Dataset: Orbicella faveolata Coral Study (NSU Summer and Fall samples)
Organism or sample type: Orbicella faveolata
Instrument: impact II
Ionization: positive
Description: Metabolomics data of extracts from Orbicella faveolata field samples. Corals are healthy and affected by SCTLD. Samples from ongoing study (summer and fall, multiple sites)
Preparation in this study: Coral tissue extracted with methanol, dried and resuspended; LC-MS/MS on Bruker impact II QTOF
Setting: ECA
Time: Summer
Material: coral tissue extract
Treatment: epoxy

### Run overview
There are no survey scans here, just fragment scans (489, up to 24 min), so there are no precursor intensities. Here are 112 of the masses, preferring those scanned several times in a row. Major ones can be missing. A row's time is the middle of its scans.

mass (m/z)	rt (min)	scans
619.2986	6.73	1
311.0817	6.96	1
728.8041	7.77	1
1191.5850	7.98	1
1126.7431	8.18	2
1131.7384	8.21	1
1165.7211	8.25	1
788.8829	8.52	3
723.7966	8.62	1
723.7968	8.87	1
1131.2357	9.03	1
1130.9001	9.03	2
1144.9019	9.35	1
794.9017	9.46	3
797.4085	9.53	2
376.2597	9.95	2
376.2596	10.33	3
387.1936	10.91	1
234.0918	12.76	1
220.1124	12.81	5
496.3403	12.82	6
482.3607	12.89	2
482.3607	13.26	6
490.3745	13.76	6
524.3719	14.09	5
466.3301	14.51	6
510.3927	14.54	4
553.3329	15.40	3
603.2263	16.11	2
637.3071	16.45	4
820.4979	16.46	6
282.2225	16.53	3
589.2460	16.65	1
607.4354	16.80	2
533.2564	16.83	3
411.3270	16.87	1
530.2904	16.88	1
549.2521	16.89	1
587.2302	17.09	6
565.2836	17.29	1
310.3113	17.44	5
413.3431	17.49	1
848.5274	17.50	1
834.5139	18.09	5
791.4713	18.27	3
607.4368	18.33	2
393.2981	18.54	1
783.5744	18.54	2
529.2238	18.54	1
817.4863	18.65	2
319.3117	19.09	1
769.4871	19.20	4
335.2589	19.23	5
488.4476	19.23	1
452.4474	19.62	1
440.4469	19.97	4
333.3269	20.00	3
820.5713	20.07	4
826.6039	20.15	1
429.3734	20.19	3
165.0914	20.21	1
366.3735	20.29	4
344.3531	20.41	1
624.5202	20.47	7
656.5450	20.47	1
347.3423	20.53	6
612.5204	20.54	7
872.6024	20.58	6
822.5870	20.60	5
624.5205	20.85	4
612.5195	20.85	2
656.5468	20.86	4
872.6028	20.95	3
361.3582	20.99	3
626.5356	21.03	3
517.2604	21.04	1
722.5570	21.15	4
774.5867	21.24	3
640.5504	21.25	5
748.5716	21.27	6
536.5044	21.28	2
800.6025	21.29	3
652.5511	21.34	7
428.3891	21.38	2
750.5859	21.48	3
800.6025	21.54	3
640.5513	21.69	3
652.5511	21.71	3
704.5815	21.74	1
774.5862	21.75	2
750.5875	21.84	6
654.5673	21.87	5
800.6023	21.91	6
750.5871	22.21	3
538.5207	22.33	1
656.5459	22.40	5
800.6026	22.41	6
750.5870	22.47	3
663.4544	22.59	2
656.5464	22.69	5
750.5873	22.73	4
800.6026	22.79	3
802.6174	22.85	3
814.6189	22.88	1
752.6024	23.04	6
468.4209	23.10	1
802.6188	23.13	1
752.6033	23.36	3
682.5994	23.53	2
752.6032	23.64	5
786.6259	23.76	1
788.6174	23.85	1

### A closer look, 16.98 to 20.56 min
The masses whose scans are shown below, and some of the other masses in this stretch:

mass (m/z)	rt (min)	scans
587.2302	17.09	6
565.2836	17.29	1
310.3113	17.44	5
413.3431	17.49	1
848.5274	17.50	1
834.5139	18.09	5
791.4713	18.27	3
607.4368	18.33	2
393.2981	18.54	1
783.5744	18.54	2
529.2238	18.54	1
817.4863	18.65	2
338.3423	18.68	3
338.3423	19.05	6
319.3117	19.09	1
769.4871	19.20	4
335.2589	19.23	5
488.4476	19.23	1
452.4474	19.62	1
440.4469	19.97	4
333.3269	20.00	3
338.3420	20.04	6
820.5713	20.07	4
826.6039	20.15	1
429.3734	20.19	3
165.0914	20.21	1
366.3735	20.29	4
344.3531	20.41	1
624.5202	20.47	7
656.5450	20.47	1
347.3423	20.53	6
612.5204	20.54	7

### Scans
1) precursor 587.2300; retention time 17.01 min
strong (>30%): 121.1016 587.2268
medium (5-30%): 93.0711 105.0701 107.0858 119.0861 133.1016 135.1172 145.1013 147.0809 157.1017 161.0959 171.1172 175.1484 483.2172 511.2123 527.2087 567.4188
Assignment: By mass alone: 171.1172 C13H15+, 157.1017 C12H13+, 145.1013 C11H13+, 135.1172 C10H15+, 133.1016 C10H13+, 121.1016 C9H13+, 119.0861 C9H11+, 107.0858 C8H11+, 105.0701 C8H9+, 93.0711 C7H9+.

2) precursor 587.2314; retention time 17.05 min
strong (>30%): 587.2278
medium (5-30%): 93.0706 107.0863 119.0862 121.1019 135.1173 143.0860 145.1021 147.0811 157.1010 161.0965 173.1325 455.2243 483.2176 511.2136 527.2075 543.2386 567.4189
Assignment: Ion formula probably C35H31N4O5+. This scan alone may not settle the call. (p = 0.51).
Peaks:
  93.0706 = C7H9+
  107.0863 = C8H11+
  119.0862 = C9H11+
  121.1019 = C9H13+
  135.1173 = C10H15+
  143.0860 = C11H11+
  145.1021 = C11H13+
  147.0811 = C10H11O+
  157.1010 = C12H13+
  161.0965 = C11H13O+
  173.1325 = C13H17+
  511.2136 = C33H27N4O2+
  527.2075 = C33H27N4O3+
  543.2386 = C34H31N4O3+
  587.2278 = C35H31N4O5+ precursor
Possible structures for C35H30N4O5 [M+H]+ (probability):
  C=CC1=C(C)c2cc3[nH]c(c(C=CC(=O)O)c3C)c3c4nc(cc5[nH]c(cc1n2)c(C)c5C=C)C(C)=C4C(=O)C3C(=O)OC 20%
  not listed 80%

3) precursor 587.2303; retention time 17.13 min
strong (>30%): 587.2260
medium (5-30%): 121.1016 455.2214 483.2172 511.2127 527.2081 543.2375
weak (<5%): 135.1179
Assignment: By mass alone: 135.1179 C10H15+, 121.1016 C9H13+.

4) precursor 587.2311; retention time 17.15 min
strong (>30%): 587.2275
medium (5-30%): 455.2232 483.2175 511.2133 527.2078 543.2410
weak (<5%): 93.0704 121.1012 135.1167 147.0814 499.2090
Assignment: Ion formula probably C35H31N4O5+. This scan alone may not settle the call. (p = 0.72).
Peaks:
  93.0704 = C7H9+
  121.1012 = C9H13+
  135.1167 = C10H15+
  147.0814 = C10H11O+
  511.2133 = C33H27N4O2+
  527.2078 = C33H27N4O3+
  543.2410 = C34H31N4O3+
  587.2275 = C35H31N4O5+ precursor
Possible structures for C35H30N4O5 [M+H]+ (probability):
  C=CC1=C(C)c2cc3[nH]c(c(C=CC(=O)O)c3C)c3c4nc(cc5[nH]c(cc1n2)c(C)c5C=C)C(C)=C4C(=O)C3C(=O)OC 27%
  not listed 73%

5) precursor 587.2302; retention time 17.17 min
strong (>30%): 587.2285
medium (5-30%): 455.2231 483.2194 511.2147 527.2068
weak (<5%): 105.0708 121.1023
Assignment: Ion formula probably C35H31N4O5+. This scan alone may not settle the call. (p = 0.72).
Peaks:
  105.0708 = C8H9+
  121.1023 = C9H13+
  511.2147 = C33H27N4O2+
  527.2068 = C33H27N4O3+
  587.2285 = C35H31N4O5+ precursor
Possible structures for C35H30N4O5 [M+H]+ (probability):
  C=CC1=C(C)c2cc3[nH]c(c(C=CC(=O)O)c3C)c3c4nc(cc5[nH]c(cc1n2)c(C)c5C=C)C(C)=C4C(=O)C3C(=O)OC 27%
  not listed 73%

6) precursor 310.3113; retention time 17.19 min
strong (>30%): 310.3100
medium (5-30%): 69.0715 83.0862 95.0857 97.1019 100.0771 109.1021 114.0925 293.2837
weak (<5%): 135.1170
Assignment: C20H40NO+; most likely C20H39NO as [M+H]+. No structure assigned. (p = 0.84).
Peaks:
  83.0862 = C6H11+
  95.0857 = C7H11+
  97.1019 = C7H13+
  109.1021 = C8H13+
  114.0925 = C6H12NO+
  135.1170 = C10H15+
  293.2837 = C20H37O+
  310.3100 = C20H40NO+ precursor

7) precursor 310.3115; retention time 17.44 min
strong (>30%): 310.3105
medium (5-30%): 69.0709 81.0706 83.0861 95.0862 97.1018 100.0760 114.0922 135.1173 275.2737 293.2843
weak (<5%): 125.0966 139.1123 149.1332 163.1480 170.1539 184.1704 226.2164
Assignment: C20H40NO+; most likely C20H39NO as [M+H]+. No structure assigned. (p = 0.84).
Peaks:
  69.0709 = C5H9+
  81.0706 = C6H9+
  83.0861 = C6H11+
  95.0862 = C7H11+
  97.1018 = C7H13+
  100.0760 = C5H10NO+
  114.0922 = C6H12NO+
  125.0966 = C8H13O+
  135.1173 = C10H15+
  139.1123 = C9H15O+
  149.1332 = C11H17+
  163.1480 = C12H19+
  170.1539 = C10H20NO+
  184.1704 = C11H22NO+
  226.2164 = C14H28NO+
  275.2737 = C20H35+
  293.2843 = C20H37O+
  310.3105 = C20H40NO+ precursor

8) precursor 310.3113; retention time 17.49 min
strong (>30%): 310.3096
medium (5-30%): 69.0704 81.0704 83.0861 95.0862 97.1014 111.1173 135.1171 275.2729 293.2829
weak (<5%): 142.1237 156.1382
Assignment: The ion is C20H40NO+. (p = 1.00).
Peaks:
  69.0704 = C5H9+
  81.0704 = C6H9+
  83.0861 = C6H11+
  95.0862 = C7H11+
  97.1014 = C7H13+
  111.1173 = C8H15+
  135.1171 = C10H15+
  142.1237 = C8H16NO+
  156.1382 = C9H18NO+
  275.2729 = C20H35+
  310.3096 = C20H40NO+ precursor

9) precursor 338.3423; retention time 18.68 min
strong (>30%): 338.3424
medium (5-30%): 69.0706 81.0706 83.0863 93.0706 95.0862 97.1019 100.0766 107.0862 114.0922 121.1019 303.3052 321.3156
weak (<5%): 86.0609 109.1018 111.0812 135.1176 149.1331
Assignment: C22H44NO+; most likely C22H43NO as [M+H]+. No structure assigned. (p = 0.95). Class: Fatty Acyls.
Peaks:
  69.0706 = C5H9+
  81.0706 = C6H9+
  83.0863 = C6H11+
  86.0609 = C4H8NO+
  93.0706 = C7H9+
  95.0862 = C7H11+
  97.1019 = C7H13+
  100.0766 = C5H10NO+
  107.0862 = C8H11+
  109.1018 = C8H13+
  111.0812 = C7H11O+
  114.0922 = C6H12NO+
  121.1019 = C9H13+
  135.1176 = C10H15+
  149.1331 = C11H17+
  303.3052 = C22H39+
  321.3156 = C22H41O+
  338.3424 = C22H44NO+ precursor

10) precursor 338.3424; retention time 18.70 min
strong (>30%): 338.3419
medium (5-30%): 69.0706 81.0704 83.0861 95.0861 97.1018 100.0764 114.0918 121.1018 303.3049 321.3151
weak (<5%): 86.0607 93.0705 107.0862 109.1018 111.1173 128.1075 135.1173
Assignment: C22H44NO+; most likely C22H43NO as [M+H]+. No structure assigned. (p = 0.96). Class: Fatty Acyls.
Peaks:
  69.0706 = C5H9+
  81.0704 = C6H9+
  83.0861 = C6H11+
  86.0607 = C4H8NO+
  93.0705 = C7H9+
  95.0861 = C7H11+
  97.1018 = C7H13+
  100.0764 = C5H10NO+
  107.0862 = C8H11+
  109.1018 = C8H13+
  111.1173 = C8H15+
  114.0918 = C6H12NO+
  121.1018 = C9H13+
  128.1075 = C7H14NO+
  135.1173 = C10H15+
  303.3049 = C22H39+
  321.3151 = C22H41O+
  338.3419 = C22H44NO+ precursor

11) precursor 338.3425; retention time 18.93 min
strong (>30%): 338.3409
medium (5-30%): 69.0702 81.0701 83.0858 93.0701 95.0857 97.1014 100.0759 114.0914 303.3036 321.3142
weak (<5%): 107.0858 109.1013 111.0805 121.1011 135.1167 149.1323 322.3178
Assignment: The ion is C22H44NO+. (p = 1.00). Class: Fatty Acyls.
Peaks:
  69.0702 = C5H9+
  81.0701 = C6H9+
  83.0858 = C6H11+
  93.0701 = C7H9+
  95.0857 = C7H11+
  97.1014 = C7H13+
  100.0759 = C5H10NO+
  107.0858 = C8H11+
  109.1013 = C8H13+
  111.0805 = C7H11O+
  114.0914 = C6H12NO+
  121.1011 = C9H13+
  135.1167 = C10H15+
  149.1323 = C11H17+
  338.3409 = C22H44NO+ precursor

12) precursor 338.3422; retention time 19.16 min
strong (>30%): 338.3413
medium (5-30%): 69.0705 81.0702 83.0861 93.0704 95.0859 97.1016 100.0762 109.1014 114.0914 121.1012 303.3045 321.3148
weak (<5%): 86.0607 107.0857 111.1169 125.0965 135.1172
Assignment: C22H44NO+; most likely C22H43NO as [M+H]+. No structure assigned. (p = 0.94).
Peaks:
  69.0705 = C5H9+
  81.0702 = C6H9+
  83.0861 = C6H11+
  86.0607 = C4H8NO+
  93.0704 = C7H9+
  95.0859 = C7H11+
  97.1016 = C7H13+
  100.0762 = C5H10NO+
  107.0857 = C8H11+
  109.1014 = C8H13+
  111.1169 = C8H15+
  114.0914 = C6H12NO+
  121.1012 = C9H13+
  125.0965 = C8H13O+
  135.1172 = C10H15+
  303.3045 = C22H39+
  321.3148 = C22H41O+
  338.3413 = C22H44NO+ precursor

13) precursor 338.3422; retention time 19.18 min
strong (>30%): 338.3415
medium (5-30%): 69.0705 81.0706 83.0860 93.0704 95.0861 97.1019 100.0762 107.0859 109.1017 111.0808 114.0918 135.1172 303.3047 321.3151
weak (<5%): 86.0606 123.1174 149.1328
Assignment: C22H44NO+; most likely C22H43NO as [M+H]+. No structure assigned. (p = 0.94). Class: Fatty Acyls.
Peaks:
  69.0705 = C5H9+
  81.0706 = C6H9+
  83.0860 = C6H11+
  86.0606 = C4H8NO+
  93.0704 = C7H9+
  95.0861 = C7H11+
  97.1019 = C7H13+
  100.0762 = C5H10NO+
  107.0859 = C8H11+
  109.1017 = C8H13+
  111.0808 = C7H11O+
  114.0918 = C6H12NO+
  123.1174 = C9H15+
  135.1172 = C10H15+
  149.1328 = C11H17+
  303.3047 = C22H39+
  321.3151 = C22H41O+
  338.3415 = C22H44NO+ precursor

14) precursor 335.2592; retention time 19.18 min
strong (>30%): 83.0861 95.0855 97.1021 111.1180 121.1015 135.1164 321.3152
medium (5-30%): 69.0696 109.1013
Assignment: Ion formula probably C21H35O3+. This scan alone may not settle the call. (p = 0.85).
Peaks:
  69.0696 = C5H9+
  83.0861 = C6H11+
  95.0855 = C7H11+
  97.1021 = C7H13+
  109.1013 = C8H13+
  111.1180 = C8H15+
  121.1015 = C9H13+
  135.1164 = C10H15+

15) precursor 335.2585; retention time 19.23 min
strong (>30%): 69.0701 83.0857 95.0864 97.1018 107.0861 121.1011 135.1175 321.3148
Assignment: The ion is C21H35O3+. This scan alone may not settle the call. (p = 0.94).
Peaks:
  69.0701 = C5H9+
  83.0857 = C6H11+
  95.0864 = C7H11+
  97.1018 = C7H13+
  107.0861 = C8H11+
  121.1011 = C9H13+
  135.1175 = C10H15+

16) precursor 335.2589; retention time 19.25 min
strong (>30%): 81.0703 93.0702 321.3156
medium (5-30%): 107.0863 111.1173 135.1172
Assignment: Ion formula probably C21H35O3+. This scan alone may not settle the call. (p = 0.75).
Peaks:
  81.0703 = C6H9+
  93.0702 = C7H9+
  107.0863 = C8H11+
  111.1173 = C8H15+
  135.1172 = C10H15+
Possible structures for C21H34O3 [M+H]+ (probability):
  CC1CCC(C)(COC(=O)C2C(=O)C3(C)CCC2C3(C)C)C1(C)C 8%
  3-[(Z)-hexadec-7-enyl]-4-methylfuran-2,5-dione, CCCCCCCCC=CCCCCCCC1=C(C)C(=O)OC1=O 6%
  3-[(Z)-hexadec-4-enyl]-4-methylfuran-2,5-dione, CCCCCCCCCCCC=CCCCC1=C(C)C(=O)OC1=O 5%
  not listed 81%

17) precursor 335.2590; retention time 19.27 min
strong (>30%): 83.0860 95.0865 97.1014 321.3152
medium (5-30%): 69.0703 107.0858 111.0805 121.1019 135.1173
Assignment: The ion is C21H35O3+. This scan alone may not settle the call. (p = 0.97).
Peaks:
  69.0703 = C5H9+
  83.0860 = C6H11+
  95.0865 = C7H11+
  97.1014 = C7H13+
  107.0858 = C8H11+
  111.0805 = C7H11O+
  121.1019 = C9H13+
  135.1173 = C10H15+
Possible structures for C21H34O3 [M+H]+ (probability):
  3-[(Z)-hexadec-7-enyl]-4-methylfuran-2,5-dione, CCCCCCCCC=CCCCCCCC1=C(C)C(=O)OC1=O 6%
  CCCC(C)CC(C)CC(C)C=C(C)c1oc(=O)c(C)c(O)c1C 5%
  not listed 89%

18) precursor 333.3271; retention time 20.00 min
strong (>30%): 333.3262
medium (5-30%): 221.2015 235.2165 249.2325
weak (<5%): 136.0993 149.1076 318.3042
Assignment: Ion formula probably C22H41N2+. This scan alone may not settle the call. (p = 0.70).
Peaks:
  136.0993 = C8H12N2+•
  149.1076 = C9H13N2+
  221.2015 = C14H25N2+
  235.2165 = C15H27N2+
  249.2325 = C16H29N2+
  318.3042 = C21H38N2+•
  333.3262 = C22H41N2+ precursor
Possible structures for C22H40N2 [M+H]+ (probability):
  2,3-dimethyl-5,6-dioctylpyrazine, CCCCCCCCc1nc(C)c(C)nc1CCCCCCCC 13%
  2,5-dimethyl-3,6-dioctylpyrazine, CCCCCCCCc1nc(C)c(CCCCCCCC)nc1C 9%
  2,6-dimethyl-3,5-dioctylpyrazine, CCCCCCCCc1nc(CCCCCCCC)c(C)nc1C 6%
  2,5-dimethyl-4,6-dioctylpyrimidine, CCCCCCCCc1nc(C)nc(CCCCCCCC)c1C 4%
  not listed 68%

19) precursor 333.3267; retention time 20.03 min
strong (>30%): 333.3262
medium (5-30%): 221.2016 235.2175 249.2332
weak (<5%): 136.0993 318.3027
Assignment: Ion formula probably C22H41N2+. This scan alone may not settle the call. (p = 0.73).
Peaks:
  136.0993 = C8H12N2+•
  221.2016 = C14H25N2+
  235.2175 = C15H27N2+
  249.2332 = C16H29N2+
  318.3027 = C21H38N2+•
  333.3262 = C22H41N2+ precursor
Possible structures for C22H40N2 [M+H]+ (probability):
  2,3-dimethyl-5,6-dioctylpyrazine, CCCCCCCCc1nc(C)c(C)nc1CCCCCCCC 13%
  2,5-dimethyl-3,6-dioctylpyrazine, CCCCCCCCc1nc(C)c(CCCCCCCC)nc1C 9%
  2,6-dimethyl-3,5-dioctylpyrazine, CCCCCCCCc1nc(CCCCCCCC)c(C)nc1C 6%
  2,5-dimethyl-4,6-dioctylpyrimidine, CCCCCCCCc1nc(C)nc(CCCCCCCC)c1C 4%
  not listed 68%

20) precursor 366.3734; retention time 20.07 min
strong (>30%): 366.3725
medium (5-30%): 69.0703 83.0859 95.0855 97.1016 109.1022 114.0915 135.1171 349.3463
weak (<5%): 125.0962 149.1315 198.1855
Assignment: C24H48NO+; most likely C24H47NO as [M+H]+. No structure assigned. (p = 0.94).
Peaks:
  69.0703 = C5H9+
  83.0859 = C6H11+
  95.0855 = C7H11+
  97.1016 = C7H13+
  109.1022 = C8H13+
  114.0915 = C6H12NO+
  125.0962 = C8H13O+
  135.1171 = C10H15+
  198.1855 = C12H24NO+
  349.3463 = C24H45O+
  366.3725 = C24H48NO+ precursor

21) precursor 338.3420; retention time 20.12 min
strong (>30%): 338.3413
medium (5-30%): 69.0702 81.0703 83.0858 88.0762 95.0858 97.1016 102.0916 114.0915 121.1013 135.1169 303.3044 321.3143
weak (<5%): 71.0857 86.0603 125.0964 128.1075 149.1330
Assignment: A weak lead: FA 22:1 amide, C22H43NO, [M+H]+. (p = 0.54).
Peaks:
  69.0702 = C5H9+
  71.0857 = C5H11+
  81.0703 = C6H9+
  83.0858 = C6H11+
  86.0603 = C4H8NO+
  88.0762 = C4H10NO+
  95.0858 = C7H11+
  97.1016 = C7H13+
  102.0916 = C5H12NO+
  114.0915 = C6H12NO+
  121.1013 = C9H13+
  125.0964 = C8H13O+
  128.1075 = C7H14NO+
  135.1169 = C10H15+
  149.1330 = C11H17+
  303.3044 = C22H39+
  338.3413 = C22H44NO+ precursor

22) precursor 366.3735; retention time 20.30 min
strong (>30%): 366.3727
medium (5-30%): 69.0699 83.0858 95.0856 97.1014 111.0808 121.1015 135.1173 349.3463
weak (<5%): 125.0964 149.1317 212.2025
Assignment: C24H48NO+; most likely C24H47NO as [M+H]+. No structure assigned. (p = 0.93).
Peaks:
  69.0699 = C5H9+
  83.0858 = C6H11+
  95.0856 = C7H11+
  97.1014 = C7H13+
  111.0808 = C7H11O+
  121.1015 = C9H13+
  125.0964 = C8H13O+
  135.1173 = C10H15+
  212.2025 = C13H26NO+
  349.3463 = C24H45O+
  366.3727 = C24H48NO+ precursor

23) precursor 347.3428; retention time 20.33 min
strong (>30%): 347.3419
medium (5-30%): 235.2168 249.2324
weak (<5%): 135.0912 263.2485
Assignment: Ion formula probably C23H43N2+. This scan alone may not settle the call. (p = 0.69).
Peaks:
  135.0912 = C8H11N2+
  235.2168 = C15H27N2+
  249.2324 = C16H29N2+
  263.2485 = C17H31N2+
  347.3419 = C23H43N2+ precursor

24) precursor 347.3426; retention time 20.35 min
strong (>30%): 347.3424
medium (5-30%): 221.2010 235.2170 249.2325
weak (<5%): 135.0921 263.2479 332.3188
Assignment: Ion formula probably C23H43N2+. (p = 0.71).
Peaks:
  135.0921 = C8H11N2+
  221.2010 = C14H25N2+
  235.2170 = C15H27N2+
  249.2325 = C16H29N2+
  263.2479 = C17H31N2+
  332.3188 = C22H40N2+•
  347.3424 = C23H43N2+ precursor

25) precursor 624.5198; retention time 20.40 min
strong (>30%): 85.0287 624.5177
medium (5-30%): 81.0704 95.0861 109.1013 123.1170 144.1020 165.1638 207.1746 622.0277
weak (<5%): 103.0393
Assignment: By mass alone: 165.1638 C12H21+, 123.1170 C9H15+, 109.1013 C8H13+, 103.0393 C4H7O3+, 95.0861 C7H11+, 85.0287 C4H5O2+, 81.0704 C6H9+.

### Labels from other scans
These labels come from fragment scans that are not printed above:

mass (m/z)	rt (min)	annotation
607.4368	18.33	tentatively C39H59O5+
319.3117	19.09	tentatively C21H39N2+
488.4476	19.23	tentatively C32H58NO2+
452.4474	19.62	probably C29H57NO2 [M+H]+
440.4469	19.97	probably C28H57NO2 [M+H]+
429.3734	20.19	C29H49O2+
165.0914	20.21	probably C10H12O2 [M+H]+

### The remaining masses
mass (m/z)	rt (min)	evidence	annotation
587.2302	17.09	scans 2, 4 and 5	tentatively C35H31N4O5+
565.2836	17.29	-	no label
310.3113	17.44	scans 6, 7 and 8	probably C20H39NO [M+H]+
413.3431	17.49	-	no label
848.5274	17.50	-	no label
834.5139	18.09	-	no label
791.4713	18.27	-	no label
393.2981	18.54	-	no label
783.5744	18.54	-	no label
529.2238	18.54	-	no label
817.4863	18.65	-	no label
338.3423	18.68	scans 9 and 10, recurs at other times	probably C22H43NO [M+H]+ (perhaps background, or a peak's tail)
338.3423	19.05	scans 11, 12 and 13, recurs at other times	probably C22H43NO [M+H]+ (perhaps background, or a peak's tail)
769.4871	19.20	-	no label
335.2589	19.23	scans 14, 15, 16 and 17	tentatively C21H35O3+
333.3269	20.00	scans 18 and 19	tentatively C22H41N2+
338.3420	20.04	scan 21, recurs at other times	tentatively FA 22:1 amide, C22H43NO [M+H]+, usually a lab contaminant (perhaps background, or a peak's tail)
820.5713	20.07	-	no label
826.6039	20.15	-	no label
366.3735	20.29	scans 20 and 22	probably C24H47NO [M+H]+
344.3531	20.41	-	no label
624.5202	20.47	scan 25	no label
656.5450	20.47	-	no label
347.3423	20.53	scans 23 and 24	tentatively C23H43N2+
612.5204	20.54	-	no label